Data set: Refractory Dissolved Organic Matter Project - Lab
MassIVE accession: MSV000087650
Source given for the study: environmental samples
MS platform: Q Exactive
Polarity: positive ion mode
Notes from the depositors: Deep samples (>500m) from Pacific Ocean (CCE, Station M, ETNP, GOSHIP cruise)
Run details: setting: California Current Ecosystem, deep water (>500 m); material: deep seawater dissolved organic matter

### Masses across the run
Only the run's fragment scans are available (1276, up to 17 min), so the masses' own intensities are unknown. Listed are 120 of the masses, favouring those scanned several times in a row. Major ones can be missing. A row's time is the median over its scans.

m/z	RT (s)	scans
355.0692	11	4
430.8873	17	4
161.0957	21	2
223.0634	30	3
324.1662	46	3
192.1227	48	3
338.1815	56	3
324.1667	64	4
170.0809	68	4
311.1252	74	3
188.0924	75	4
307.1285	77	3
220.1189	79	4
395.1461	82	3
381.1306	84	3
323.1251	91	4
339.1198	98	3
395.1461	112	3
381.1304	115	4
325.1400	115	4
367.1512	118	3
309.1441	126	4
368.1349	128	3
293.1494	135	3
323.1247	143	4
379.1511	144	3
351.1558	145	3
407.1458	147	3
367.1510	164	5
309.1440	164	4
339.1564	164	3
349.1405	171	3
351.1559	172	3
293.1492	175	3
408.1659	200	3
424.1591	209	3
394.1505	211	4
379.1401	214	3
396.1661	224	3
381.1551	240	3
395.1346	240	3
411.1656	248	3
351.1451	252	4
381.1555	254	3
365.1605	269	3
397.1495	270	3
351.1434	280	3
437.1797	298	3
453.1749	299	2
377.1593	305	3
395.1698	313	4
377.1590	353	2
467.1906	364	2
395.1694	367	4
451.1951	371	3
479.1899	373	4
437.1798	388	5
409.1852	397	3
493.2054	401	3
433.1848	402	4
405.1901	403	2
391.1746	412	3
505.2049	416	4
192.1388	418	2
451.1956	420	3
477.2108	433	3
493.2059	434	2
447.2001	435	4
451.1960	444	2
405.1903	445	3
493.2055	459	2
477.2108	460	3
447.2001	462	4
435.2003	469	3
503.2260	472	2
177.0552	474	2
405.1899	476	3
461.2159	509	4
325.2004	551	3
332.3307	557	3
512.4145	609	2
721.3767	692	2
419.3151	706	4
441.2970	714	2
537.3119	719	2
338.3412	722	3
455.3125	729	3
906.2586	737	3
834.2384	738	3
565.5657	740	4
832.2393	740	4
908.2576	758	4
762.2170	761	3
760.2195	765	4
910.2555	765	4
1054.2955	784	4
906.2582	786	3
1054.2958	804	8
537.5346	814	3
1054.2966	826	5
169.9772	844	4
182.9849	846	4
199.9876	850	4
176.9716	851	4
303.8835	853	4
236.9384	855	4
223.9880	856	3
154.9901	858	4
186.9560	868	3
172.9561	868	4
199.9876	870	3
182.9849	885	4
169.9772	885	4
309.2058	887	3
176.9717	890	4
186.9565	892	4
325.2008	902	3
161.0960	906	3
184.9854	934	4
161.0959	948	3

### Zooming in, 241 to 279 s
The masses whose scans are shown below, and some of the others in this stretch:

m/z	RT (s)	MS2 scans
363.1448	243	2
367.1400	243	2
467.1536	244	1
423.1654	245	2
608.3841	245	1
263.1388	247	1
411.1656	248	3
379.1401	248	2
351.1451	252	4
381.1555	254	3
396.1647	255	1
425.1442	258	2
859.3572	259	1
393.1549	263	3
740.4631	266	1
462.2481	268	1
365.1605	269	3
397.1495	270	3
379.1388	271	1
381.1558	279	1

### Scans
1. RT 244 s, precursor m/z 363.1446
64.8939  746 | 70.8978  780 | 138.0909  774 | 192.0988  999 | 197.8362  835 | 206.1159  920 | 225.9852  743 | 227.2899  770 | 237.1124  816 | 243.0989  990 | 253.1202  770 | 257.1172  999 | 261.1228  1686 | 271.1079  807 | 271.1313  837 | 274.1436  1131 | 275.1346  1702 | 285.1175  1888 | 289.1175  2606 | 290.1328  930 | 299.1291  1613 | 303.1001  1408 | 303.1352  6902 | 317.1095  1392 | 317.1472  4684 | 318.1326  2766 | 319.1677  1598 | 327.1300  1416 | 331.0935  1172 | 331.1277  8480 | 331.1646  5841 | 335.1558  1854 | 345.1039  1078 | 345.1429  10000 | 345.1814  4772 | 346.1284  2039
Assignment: Mass differences fit CH2O2 + H2O to 299.1291. Small ions: 138.0909 C8H12NO+. No confident formula. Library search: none.

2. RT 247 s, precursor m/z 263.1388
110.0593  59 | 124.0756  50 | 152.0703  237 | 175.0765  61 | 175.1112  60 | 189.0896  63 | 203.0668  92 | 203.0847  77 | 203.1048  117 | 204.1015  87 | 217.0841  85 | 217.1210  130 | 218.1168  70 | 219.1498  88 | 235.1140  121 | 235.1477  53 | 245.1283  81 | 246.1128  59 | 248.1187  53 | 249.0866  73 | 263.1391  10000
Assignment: Likely formula C14H18N2O3 ([M+H]+, ion C14H19N2O3+).

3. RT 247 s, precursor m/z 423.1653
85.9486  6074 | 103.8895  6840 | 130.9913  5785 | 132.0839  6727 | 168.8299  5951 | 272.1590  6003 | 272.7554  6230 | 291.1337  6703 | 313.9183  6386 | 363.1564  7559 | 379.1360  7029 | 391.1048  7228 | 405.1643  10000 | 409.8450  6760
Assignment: Best ion formula, uncertain: C21H27O9+. This scan alone may not settle the call.

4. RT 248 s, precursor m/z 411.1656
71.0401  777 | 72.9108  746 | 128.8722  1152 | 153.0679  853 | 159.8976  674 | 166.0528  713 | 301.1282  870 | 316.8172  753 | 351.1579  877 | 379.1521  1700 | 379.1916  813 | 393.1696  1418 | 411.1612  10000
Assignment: Best ion formula, uncertain: C20H27O9+. This ion alone may not settle the call.

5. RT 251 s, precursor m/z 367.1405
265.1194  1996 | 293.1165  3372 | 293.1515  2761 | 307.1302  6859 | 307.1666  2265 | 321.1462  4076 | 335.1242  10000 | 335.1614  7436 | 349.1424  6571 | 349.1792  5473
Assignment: Reads as metal adduct ion.

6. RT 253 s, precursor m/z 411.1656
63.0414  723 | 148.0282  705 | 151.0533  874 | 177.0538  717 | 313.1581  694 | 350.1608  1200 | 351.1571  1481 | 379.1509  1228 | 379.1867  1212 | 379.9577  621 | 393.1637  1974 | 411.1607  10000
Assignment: Best ion formula, uncertain: C20H27O9+. This ion alone may not settle the call.

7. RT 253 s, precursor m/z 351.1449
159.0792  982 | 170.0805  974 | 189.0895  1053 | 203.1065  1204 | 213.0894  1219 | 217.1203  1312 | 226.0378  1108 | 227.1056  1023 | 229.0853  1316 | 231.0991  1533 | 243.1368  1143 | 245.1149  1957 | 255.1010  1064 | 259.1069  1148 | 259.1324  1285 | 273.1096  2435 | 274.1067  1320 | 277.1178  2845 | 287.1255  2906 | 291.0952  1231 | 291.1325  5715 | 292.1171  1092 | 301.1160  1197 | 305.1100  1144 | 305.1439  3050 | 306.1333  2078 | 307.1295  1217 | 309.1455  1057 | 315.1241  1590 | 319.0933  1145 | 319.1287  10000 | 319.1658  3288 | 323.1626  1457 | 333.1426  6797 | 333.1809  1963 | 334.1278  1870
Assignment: Mass differences fit 2 H2O to 315.1241. Small ions: 170.0805 C8H12NO3+. No confident formula. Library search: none.

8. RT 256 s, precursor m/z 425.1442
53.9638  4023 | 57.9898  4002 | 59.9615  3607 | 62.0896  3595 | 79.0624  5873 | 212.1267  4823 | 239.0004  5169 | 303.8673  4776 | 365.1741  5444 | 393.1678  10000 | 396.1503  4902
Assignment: Best ion formula, uncertain: C20H25O10+. This scan alone may not settle the call.

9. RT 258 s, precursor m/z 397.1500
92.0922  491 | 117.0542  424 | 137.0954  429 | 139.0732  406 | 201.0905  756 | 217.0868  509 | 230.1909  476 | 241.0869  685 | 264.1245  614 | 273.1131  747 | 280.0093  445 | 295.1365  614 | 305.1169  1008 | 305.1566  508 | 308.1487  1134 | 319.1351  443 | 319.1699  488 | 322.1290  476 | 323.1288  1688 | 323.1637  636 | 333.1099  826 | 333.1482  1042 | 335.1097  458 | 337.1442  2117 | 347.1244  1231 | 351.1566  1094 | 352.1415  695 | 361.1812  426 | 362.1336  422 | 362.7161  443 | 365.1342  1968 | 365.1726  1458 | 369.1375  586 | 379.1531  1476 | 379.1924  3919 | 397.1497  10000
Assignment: Best ion formula, uncertain: C19H25O9+. This scan alone may not settle the call.

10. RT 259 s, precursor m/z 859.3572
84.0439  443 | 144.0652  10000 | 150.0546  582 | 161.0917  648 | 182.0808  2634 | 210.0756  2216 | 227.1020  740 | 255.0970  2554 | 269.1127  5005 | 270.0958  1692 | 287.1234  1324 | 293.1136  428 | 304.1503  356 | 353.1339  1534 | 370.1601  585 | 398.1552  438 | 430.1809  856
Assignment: Best ion formula, uncertain: C36H55N6O18+.
Peak assignments: 84.0439: C4H6NO+; 144.0652: C6H10NO3+; 150.0546: C8H8NO2+; 161.0917: C6H13N2O3+; 182.0808: C9H12NO3+; 227.1020: C10H15N2O4+; 270.0958: C12H16NO6+; 293.1136: C15H13N6O+; 370.1601: C16H24N3O7+; 430.1809: C18H28N3O9+

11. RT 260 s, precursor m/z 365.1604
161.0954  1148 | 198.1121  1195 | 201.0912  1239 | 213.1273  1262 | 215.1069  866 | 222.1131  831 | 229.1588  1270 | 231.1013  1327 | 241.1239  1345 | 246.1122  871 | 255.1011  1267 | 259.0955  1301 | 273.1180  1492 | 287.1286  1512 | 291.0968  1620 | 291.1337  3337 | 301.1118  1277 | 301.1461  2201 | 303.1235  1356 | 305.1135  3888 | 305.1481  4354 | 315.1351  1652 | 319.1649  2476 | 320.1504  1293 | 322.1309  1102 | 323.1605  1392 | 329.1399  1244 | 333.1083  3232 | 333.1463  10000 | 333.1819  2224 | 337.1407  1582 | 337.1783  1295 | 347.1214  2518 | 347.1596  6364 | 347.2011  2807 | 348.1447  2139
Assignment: Reads as metal adduct ion.

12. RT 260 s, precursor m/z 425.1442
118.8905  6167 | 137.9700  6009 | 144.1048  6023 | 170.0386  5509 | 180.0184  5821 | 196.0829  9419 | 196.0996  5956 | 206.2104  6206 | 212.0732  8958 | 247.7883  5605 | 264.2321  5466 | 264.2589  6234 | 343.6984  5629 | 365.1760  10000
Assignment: Best ion formula, uncertain: C20H25O10+. This scan alone may not settle the call.

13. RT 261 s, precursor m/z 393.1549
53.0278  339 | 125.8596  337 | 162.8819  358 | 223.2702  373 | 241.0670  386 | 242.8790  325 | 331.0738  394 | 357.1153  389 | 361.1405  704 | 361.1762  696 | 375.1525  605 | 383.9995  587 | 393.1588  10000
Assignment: Composition C20H25O8+; not identified further. This scan alone may not settle the call.

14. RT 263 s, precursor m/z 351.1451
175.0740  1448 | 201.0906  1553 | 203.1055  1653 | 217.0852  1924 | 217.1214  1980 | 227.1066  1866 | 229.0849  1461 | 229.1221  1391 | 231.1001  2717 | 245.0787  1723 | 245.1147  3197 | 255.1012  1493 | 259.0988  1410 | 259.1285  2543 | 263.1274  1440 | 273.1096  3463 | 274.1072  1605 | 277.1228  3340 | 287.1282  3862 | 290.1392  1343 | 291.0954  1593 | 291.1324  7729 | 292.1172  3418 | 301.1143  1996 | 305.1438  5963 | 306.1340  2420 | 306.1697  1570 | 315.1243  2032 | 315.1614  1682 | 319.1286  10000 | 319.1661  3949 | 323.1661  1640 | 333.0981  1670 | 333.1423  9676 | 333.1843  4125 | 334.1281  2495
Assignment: Mass differences fit 2 H2O to 315.1243, CH2O2 + H2O to 287.1282. No confident formula. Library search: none.

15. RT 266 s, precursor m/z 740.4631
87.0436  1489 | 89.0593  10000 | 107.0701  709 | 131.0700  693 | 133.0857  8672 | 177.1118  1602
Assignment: [M+NH4]+ of C32H66O17, probably HO-PEG16-OH, OCCOCCOCCOCCOCCOCCOCCOCCOCCOCCOCCOCCOCCOCCOCCOCCO. Likely class: Organooxygen compounds.
Possible structures for C32H66O17 [M+NH4]+ (probability): HO-PEG16-OH, OCCOCCOCCOCCOCCOCCOCCOCCOCCOCCOCCOCCOCCOCCOCCOCCO, p=0.84; other, p=0.16
Peak assignments: 87.0436: C4H7O2+; 89.0593: C4H9O2+ (*CCOCCO); 107.0701: C4H11O3+ (*OCCOCCO); 131.0700: C6H11O3+; 133.0857: C6H13O3+ (*CCOCCOCCO); 177.1118: C8H17O4+ (*CCOCCOCCOCCO)

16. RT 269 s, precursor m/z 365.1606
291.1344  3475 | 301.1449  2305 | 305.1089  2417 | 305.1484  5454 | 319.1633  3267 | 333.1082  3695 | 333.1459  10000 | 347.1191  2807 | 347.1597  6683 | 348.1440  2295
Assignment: Reads as metal adduct ion.

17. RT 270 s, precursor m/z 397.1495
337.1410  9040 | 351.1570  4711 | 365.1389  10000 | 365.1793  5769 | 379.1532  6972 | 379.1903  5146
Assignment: Best ion formula, uncertain: C19H25O9+. This scan alone may not settle the call.

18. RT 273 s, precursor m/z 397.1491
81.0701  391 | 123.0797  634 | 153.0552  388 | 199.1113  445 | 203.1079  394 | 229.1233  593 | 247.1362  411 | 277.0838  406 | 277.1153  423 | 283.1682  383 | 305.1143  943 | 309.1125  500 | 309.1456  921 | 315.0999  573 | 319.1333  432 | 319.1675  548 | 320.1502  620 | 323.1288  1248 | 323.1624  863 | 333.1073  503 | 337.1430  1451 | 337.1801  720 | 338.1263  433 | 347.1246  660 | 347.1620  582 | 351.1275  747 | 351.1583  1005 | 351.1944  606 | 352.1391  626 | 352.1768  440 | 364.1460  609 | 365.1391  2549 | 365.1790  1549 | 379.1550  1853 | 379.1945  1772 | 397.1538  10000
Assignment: Small ions: 123.0797 C8H11O+. No confident formula. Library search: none.

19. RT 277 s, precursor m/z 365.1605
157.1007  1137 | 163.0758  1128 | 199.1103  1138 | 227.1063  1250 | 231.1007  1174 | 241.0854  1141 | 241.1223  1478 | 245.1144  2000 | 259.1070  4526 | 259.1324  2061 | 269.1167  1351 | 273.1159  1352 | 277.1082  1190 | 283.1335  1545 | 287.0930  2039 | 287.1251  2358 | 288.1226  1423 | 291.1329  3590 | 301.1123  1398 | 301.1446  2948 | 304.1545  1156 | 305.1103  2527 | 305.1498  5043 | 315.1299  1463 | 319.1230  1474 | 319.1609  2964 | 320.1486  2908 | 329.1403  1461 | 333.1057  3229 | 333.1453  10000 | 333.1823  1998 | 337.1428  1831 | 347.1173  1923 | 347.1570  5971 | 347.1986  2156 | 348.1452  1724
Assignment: Reads as metal adduct ion.

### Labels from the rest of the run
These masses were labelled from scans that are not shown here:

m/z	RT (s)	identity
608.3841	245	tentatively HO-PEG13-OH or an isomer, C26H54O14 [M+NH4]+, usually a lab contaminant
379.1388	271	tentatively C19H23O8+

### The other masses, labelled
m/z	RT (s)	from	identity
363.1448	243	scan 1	unknown
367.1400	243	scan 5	probably a metal adduct ion
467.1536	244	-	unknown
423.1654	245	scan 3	tentatively C21H27O9+
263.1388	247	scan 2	probably C14H18N2O3 [M+H]+
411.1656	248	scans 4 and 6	tentatively C20H27O9+
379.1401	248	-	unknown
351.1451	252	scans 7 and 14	unknown
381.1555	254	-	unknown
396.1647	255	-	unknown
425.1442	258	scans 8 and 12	tentatively C20H25O10+
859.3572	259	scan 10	tentatively C36H55N6O18+
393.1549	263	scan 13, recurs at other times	probably C20H25O8+ (perhaps background, or a peak's tail)
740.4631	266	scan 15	likely HO-PEG16-OH, C32H66O17 [M+NH4]+, usually a lab contaminant
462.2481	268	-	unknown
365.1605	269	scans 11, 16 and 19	probably a metal adduct ion
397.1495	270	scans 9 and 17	tentatively C19H25O9+
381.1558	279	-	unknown